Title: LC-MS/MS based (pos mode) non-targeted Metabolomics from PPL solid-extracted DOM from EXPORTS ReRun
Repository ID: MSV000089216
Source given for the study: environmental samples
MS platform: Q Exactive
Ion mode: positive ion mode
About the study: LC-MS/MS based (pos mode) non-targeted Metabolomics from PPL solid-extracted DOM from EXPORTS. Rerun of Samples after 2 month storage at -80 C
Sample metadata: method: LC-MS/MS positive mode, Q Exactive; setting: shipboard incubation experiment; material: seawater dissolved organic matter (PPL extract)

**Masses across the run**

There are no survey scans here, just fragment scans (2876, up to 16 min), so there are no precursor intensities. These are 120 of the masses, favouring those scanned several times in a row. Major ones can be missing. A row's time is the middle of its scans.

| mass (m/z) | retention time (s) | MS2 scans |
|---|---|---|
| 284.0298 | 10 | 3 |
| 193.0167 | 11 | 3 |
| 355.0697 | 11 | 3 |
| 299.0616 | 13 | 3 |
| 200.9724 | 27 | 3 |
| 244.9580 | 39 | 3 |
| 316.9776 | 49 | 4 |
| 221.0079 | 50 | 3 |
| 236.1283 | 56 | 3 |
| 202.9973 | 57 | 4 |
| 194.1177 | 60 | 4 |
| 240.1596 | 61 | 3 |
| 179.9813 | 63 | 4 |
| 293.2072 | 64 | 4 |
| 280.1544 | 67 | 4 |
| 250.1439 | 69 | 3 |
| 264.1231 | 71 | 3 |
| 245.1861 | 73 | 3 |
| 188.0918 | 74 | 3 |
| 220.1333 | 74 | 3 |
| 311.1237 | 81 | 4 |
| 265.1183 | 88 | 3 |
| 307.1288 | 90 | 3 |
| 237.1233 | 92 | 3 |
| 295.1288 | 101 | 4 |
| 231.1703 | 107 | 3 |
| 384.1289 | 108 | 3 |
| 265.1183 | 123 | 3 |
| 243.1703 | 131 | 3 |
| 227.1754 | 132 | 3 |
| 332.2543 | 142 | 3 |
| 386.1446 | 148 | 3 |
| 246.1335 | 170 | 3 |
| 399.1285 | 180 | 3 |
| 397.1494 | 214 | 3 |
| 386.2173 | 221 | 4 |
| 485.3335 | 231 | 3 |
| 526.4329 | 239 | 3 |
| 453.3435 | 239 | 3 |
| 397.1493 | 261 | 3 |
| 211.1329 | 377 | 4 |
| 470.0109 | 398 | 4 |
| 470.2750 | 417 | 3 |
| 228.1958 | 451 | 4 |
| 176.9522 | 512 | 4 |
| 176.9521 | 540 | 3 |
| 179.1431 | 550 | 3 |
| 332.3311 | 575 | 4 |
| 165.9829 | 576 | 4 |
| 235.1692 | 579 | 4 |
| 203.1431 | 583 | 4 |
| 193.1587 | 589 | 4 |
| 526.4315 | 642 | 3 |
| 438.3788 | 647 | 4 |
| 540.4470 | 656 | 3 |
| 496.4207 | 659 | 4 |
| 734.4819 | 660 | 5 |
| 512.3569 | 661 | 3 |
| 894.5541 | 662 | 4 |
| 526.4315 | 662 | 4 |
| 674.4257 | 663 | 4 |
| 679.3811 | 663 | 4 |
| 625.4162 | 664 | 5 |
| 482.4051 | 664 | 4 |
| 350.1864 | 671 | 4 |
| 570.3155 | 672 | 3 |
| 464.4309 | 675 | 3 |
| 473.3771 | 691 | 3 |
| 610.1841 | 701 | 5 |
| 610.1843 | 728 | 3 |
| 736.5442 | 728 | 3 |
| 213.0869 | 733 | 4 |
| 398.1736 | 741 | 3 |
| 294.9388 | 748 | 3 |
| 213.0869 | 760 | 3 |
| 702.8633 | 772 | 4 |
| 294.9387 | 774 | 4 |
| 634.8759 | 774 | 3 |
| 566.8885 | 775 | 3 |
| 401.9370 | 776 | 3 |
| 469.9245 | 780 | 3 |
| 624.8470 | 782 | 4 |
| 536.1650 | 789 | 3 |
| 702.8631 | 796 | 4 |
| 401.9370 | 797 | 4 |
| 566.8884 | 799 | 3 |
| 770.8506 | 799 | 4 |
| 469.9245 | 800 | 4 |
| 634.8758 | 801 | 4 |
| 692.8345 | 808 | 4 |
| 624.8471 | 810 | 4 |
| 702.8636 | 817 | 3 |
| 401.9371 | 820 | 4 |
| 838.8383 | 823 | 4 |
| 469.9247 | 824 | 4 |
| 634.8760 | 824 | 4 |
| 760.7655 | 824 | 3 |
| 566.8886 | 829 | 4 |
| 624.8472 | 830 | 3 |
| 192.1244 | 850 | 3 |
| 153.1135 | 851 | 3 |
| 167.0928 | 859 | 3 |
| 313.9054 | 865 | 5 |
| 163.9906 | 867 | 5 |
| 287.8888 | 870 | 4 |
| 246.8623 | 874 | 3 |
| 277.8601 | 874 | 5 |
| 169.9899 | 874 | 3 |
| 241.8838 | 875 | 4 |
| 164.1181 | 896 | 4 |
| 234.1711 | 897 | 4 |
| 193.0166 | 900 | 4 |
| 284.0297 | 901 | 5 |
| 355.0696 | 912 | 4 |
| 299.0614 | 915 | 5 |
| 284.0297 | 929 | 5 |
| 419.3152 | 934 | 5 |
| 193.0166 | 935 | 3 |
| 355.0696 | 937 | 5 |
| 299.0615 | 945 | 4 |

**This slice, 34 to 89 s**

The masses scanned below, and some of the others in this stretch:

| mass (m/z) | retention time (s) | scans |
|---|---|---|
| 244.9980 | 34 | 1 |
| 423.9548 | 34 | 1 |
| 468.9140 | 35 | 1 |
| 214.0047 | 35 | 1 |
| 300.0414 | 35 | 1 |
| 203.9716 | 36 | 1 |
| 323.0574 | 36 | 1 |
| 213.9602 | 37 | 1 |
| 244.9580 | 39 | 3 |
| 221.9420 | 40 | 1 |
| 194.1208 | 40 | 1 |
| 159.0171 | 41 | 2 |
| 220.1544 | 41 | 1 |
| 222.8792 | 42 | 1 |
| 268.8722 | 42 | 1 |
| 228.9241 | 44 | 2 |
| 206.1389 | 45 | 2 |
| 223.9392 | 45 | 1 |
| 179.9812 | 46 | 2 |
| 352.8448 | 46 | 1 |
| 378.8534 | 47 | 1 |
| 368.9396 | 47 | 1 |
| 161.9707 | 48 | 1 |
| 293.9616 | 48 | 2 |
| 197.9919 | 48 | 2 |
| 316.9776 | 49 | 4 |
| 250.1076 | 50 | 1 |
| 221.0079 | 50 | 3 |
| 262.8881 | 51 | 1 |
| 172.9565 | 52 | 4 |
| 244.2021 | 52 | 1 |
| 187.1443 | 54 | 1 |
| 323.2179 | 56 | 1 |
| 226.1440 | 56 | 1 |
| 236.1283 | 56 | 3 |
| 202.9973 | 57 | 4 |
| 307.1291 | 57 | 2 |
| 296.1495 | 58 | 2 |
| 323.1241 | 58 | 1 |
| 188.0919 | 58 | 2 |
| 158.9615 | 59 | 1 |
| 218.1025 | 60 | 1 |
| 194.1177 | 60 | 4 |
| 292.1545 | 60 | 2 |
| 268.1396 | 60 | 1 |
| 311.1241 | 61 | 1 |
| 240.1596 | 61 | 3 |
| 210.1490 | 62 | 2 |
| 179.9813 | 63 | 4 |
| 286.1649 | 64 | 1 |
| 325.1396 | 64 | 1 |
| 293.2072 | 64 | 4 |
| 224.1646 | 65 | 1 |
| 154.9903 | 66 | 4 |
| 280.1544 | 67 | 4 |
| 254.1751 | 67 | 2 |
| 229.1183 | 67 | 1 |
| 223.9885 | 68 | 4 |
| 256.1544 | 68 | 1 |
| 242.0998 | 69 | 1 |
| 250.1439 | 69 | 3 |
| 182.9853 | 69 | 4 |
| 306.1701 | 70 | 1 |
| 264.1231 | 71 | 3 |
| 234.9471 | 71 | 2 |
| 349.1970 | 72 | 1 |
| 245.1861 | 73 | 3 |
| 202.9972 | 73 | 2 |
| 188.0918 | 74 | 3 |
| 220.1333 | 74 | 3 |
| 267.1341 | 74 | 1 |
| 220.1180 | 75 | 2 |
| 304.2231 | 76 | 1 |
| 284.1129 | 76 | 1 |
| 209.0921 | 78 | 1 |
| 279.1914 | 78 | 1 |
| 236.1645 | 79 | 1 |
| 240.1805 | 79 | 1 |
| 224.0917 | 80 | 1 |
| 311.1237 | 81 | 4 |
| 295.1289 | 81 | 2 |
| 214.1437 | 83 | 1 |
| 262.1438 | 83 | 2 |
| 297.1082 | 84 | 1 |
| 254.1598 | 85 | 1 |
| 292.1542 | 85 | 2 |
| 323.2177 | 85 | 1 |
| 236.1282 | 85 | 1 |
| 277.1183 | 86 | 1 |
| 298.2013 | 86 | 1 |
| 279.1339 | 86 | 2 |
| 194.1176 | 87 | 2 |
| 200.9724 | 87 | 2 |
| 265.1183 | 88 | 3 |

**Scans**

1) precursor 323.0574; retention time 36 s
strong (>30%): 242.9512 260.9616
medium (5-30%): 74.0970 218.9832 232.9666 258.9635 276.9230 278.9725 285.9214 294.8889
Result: Reads as inorganic or metal-containing ion.

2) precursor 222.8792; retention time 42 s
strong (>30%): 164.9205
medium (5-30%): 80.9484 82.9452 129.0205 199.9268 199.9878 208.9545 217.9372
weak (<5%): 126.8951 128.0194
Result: Reads as inorganic or metal-containing ion.

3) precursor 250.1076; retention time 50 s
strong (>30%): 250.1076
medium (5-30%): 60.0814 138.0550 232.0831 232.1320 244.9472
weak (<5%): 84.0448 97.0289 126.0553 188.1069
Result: Small ions: 138.0550 C7H8NO2+, 126.0553 C6H8NO2+, 97.0289 C5H5O2+, 84.0448 C4H6NO+, 60.0814 C3H10N+.

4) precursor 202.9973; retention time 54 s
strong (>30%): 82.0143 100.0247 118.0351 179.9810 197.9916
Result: Reads as magnesium adduct ion (MgC4H7N2O4S+).

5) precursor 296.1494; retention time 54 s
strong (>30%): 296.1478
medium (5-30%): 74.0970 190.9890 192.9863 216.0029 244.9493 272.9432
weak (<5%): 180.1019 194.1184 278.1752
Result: Small ions: 74.0970 C4H12N+.

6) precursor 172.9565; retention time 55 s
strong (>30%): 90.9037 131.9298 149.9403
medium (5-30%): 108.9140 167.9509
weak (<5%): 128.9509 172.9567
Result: Reads as inorganic or metal-containing ion.

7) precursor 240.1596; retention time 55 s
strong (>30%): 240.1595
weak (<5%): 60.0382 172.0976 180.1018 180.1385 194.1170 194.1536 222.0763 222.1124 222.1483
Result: Ion formula C13H22NO3+; adduct and structure open.

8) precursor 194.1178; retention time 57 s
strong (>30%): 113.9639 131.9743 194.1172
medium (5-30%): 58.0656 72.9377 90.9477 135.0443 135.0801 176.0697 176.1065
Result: Best ion formula, uncertain: C11H16NO2+.

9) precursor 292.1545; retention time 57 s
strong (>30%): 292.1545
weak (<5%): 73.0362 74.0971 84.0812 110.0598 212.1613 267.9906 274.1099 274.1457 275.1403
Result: Best ion formula, uncertain: C16H22NO4+.

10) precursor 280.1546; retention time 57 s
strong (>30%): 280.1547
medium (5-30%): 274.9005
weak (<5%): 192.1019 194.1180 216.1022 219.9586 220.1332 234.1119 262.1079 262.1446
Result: Best ion formula, uncertain: C15H22NO4+.

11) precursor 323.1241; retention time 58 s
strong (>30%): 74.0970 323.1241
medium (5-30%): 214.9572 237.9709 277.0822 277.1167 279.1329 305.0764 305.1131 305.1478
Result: Ion formula C15H19N2O6+; adduct and structure open. A better scan would help confirm this.
Fragment ions: 74.0970 C4H12N+; 277.0822 C13H13N2O5+; 305.1131 C15H17N2O5+; 323.1241 C15H19N2O6+ precursor

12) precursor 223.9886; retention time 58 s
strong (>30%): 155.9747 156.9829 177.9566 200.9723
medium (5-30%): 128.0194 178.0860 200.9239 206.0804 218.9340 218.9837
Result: Reads as inorganic or metal-containing ion.

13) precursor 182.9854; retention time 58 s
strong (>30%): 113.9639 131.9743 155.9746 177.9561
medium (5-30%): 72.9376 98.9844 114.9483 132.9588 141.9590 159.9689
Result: Reads as inorganic or metal-containing ion.

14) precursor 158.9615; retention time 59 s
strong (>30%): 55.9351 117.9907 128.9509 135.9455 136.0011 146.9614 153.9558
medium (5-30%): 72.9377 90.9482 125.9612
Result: Reads as salt cluster ion.

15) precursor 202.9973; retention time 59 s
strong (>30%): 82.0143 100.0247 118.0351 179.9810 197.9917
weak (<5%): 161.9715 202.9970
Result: Reads as magnesium adduct ion (MgC4H7N2O4S+).

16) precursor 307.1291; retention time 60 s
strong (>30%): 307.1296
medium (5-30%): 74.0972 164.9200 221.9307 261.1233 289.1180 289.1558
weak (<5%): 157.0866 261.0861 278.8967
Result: Best ion formula, uncertain: C15H19N2O5+. A better scan would help confirm this.

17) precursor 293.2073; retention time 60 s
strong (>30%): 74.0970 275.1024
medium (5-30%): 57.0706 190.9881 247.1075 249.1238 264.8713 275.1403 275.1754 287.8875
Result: Small ions: 74.0970 C4H12N+.

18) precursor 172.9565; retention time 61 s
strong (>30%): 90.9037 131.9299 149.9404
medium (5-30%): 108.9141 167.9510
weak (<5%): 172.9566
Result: Reads as inorganic or metal-containing ion.

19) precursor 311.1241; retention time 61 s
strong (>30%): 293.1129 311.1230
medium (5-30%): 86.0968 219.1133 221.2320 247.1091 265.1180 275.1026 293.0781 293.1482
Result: Best ion formula, uncertain: C14H19N2O6+.
Fragment ions: 86.0968 C5H12N+; 219.1133 C12H15N2O2+; 247.1091 C13H15N2O3+; 265.1180 C13H17N2O4+; 275.1026 C14H15N2O4+; 311.1230 C14H19N2O6+ precursor

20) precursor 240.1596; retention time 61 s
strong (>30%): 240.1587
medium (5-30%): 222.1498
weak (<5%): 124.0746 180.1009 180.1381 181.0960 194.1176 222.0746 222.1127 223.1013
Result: Ion formula C13H22NO3+; adduct and structure open.

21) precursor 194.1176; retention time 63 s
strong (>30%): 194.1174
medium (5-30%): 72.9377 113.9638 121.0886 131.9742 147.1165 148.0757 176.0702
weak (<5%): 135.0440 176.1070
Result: Best ion formula, uncertain: C11H16NO2+.

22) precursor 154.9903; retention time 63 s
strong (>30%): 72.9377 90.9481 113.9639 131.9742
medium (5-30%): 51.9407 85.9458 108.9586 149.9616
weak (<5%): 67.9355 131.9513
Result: Reads as inorganic or metal-containing ion.

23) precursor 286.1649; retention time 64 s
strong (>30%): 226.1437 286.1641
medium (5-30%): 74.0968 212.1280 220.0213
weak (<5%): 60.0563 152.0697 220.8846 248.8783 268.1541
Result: Ion formula C14H24NO5+; adduct and structure open.
Fragment ions: 74.0968 C4H12N+; 212.1280 C11H18NO3+; 226.1437 C12H20NO3+; 268.1541 C14H22NO4+; 286.1641 C14H24NO5+ precursor

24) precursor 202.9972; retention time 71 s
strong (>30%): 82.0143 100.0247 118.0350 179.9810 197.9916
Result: Reads as magnesium adduct ion (MgC4H7N2O4S+).

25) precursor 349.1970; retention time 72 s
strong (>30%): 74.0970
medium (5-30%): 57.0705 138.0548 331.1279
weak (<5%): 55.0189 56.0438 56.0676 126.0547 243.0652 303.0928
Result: Small ions: 74.0970 C4H12N+. Candidate ion formulas, none certain: C15H29N2O7+, score 0.15.

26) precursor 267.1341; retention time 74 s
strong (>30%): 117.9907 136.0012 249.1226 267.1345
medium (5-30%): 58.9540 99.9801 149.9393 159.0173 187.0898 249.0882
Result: Best ion formula, uncertain: C13H19N2O4+. A better scan would help confirm this.

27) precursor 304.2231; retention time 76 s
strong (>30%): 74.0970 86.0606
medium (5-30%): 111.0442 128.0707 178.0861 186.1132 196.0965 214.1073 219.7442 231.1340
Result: Best ion formula, uncertain: C14H30N3O4+. Another ion of the same compound would help confirm this.
Fragment ions: 74.0970 C4H12N+; 86.0606 C4H8NO+; 111.0442 C6H7O2+; 128.0707 C6H10NO2+; 186.1132 C9H16NO3+; 231.1340 C10H19N2O4+

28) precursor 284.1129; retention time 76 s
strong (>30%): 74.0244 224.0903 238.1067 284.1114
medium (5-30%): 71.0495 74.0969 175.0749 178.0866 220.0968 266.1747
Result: Precursor loses CH2O2 + H2O to 220.0968. Small ions: 74.0969 C4H12N+, 71.0495 C4H7O+.

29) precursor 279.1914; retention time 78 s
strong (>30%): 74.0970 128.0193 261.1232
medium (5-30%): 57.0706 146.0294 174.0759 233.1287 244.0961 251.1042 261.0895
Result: Best ion formula, uncertain: C12H27N2O5+. Another ion of the same compound would help confirm this.

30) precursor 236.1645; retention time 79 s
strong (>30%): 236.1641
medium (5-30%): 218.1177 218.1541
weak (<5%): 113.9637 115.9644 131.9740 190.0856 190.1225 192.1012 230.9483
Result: Best ion formula, uncertain: C14H22NO2+.

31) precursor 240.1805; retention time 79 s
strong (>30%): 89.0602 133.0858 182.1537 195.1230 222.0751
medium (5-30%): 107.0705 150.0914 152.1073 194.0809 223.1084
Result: Best ion formula, uncertain: C10H26NO5+.
Candidates for C10H22O5 [M+NH4]+, with the chance of each: 23% 3,6,9,12-Tetraoxatetradecan-1-ol, CCOCCOCCOCCOCCO; 77% something else
Fragment ions: 89.0602 C4H9O2+; 107.0705 C4H11O3+; 152.1073 C9H14NO+; 195.1230 C8H19O5+

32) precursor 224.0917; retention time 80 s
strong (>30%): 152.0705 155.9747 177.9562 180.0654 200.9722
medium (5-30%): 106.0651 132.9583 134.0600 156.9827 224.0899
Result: Ion formula C11H14NO4+; adduct and structure open.

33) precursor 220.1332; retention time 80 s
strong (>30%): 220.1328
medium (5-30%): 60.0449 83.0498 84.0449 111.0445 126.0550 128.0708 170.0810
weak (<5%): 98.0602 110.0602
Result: C13H18NO2+; most likely C13H17NO2 as [M+H]+. No structure assigned.
Fragment ions: 60.0449 C2H6NO+; 83.0498 C5H7O+; 84.0449 C4H6NO+; 98.0602 C5H8NO+; 110.0602 C6H8NO+; 111.0445 C6H7O2+; 126.0550 C6H8NO2+; 128.0708 C6H10NO2+; 220.1328 C13H18NO2+ precursor

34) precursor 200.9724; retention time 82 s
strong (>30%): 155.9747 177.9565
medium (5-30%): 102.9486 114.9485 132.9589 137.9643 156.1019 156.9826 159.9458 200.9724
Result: Reads as inorganic or metal-containing ion.

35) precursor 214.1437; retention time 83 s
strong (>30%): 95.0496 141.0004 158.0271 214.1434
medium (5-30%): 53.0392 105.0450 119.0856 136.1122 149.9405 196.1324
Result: C11H20NO3+; most likely C11H19NO3 as [M+H]+. No structure assigned.

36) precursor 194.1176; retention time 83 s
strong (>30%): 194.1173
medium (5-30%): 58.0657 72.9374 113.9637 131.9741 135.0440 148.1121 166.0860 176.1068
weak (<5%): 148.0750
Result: C11H16NO2+; most likely C11H15NO2 as [M+H]+. No structure assigned.
Fragment ions: 58.0657 C3H8N+; 135.0440 C8H7O2+; 148.1121 C10H14N+; 166.0860 C9H12NO2+; 176.1068 C11H14NO+; 194.1173 C11H16NO2+ precursor

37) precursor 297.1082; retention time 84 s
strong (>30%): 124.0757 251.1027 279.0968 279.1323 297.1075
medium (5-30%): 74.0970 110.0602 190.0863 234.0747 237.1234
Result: Ion formula C13H17N2O6+; adduct and structure open. A better scan would help confirm this.

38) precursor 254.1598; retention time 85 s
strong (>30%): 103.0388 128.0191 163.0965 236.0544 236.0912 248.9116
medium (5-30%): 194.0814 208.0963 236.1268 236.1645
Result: Precursor loses C3H9NO2 to 163.0965.

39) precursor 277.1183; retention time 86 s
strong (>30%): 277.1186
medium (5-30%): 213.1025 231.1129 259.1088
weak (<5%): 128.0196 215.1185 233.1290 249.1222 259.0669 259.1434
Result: Ion formula C14H17N2O4+; adduct and structure open.
Fragment ions: 213.1025 C13H13N2O+; 215.1185 C13H15N2O+; 231.1129 C13H15N2O2+; 233.1290 C13H17N2O2+; 259.1088 C14H15N2O3+; 277.1186 C14H17N2O4+ precursor

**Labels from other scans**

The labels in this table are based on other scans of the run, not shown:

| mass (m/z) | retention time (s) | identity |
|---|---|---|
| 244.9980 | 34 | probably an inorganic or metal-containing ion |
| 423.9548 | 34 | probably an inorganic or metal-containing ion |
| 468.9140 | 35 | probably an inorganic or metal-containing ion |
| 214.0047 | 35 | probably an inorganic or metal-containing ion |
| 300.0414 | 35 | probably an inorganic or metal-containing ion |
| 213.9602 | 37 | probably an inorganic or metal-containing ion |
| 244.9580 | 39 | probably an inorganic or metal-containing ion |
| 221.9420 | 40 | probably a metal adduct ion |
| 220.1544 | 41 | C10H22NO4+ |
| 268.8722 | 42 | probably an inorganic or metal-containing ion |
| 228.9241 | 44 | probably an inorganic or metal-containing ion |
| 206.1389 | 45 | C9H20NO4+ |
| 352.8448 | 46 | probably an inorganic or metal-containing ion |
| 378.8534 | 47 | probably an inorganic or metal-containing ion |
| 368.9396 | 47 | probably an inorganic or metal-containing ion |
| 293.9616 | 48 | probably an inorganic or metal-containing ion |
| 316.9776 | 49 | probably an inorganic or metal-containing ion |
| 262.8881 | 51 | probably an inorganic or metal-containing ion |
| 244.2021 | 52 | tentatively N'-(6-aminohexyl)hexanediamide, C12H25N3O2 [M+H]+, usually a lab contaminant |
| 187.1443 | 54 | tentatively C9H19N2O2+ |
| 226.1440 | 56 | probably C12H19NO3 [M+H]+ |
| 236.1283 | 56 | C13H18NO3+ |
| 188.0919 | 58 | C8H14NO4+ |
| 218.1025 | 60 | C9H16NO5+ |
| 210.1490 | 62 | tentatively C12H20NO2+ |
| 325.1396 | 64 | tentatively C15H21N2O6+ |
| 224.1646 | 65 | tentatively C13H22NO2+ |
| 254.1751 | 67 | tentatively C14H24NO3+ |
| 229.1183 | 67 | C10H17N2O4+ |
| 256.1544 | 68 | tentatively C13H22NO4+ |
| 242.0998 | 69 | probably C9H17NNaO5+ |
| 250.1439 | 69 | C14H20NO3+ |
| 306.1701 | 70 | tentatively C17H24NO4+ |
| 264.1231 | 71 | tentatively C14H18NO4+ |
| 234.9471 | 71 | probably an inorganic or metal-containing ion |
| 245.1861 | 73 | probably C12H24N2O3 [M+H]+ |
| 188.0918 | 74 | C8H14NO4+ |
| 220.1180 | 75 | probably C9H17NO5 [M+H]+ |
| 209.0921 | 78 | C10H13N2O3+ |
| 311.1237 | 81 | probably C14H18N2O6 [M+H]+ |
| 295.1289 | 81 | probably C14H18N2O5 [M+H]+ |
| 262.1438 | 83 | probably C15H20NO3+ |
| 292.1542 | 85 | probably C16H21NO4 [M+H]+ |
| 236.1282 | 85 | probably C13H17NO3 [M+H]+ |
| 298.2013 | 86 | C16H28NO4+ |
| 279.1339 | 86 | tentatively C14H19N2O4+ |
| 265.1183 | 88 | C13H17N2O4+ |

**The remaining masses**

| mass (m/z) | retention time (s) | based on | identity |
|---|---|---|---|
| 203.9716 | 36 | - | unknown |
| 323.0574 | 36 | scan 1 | probably an inorganic or metal-containing ion |
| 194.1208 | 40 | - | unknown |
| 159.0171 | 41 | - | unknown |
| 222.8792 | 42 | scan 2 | probably an inorganic or metal-containing ion |
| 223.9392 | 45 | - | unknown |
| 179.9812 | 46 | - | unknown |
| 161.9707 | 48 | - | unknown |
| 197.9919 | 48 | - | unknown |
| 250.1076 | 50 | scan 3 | unknown |
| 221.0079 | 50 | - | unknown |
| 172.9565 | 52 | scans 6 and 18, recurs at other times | probably an inorganic or metal-containing ion (perhaps background, or a peak's tail) |
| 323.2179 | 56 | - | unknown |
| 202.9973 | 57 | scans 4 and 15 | probably a magnesium adduct ion |
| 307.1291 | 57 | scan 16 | tentatively C15H19N2O5+ |
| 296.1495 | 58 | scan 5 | unknown |
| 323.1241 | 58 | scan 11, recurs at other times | probably C15H19N2O6+ (perhaps background, or a peak's tail) |
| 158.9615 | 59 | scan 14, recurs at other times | probably a salt cluster ion (perhaps background, or a peak's tail) |
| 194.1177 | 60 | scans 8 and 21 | tentatively C11H16NO2+ |
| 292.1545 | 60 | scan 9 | tentatively C16H22NO4+ |
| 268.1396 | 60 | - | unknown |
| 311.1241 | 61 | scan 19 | tentatively C14H19N2O6+ |
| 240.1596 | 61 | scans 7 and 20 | probably C13H22NO3+ |
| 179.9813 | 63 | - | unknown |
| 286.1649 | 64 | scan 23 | C14H24NO5+ |
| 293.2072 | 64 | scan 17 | unknown |
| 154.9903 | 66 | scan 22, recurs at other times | probably an inorganic or metal-containing ion (perhaps background, or a peak's tail) |
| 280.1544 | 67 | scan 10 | tentatively C15H22NO4+ |
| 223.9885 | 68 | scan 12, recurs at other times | probably an inorganic or metal-containing ion (perhaps background, or a peak's tail) |
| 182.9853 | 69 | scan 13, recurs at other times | probably an inorganic or metal-containing ion (perhaps background, or a peak's tail) |
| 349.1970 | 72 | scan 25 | unknown |
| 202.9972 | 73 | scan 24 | probably a magnesium adduct ion |
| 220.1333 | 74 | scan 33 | probably C13H17NO2 [M+H]+ |
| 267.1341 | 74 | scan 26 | tentatively C13H19N2O4+ |
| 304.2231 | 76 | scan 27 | tentatively C14H30N3O4+ |
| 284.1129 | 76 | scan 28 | unknown |
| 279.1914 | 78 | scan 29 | tentatively C12H27N2O5+ |
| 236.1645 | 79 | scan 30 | tentatively C14H22NO2+ |
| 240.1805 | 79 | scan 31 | tentatively C10H26NO5+, in a PEG-type series, so probably a contaminant |
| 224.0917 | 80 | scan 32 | probably C11H14NO4+ |
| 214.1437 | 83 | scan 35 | probably C11H19NO3 [M+H]+ |
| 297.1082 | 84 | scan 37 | probably C13H17N2O6+ |
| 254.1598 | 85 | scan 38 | unknown |
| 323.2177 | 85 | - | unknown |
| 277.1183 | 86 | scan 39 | C14H17N2O4+ |
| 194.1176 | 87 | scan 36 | probably C11H15NO2 [M+H]+ |
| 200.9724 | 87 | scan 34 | probably an inorganic or metal-containing ion |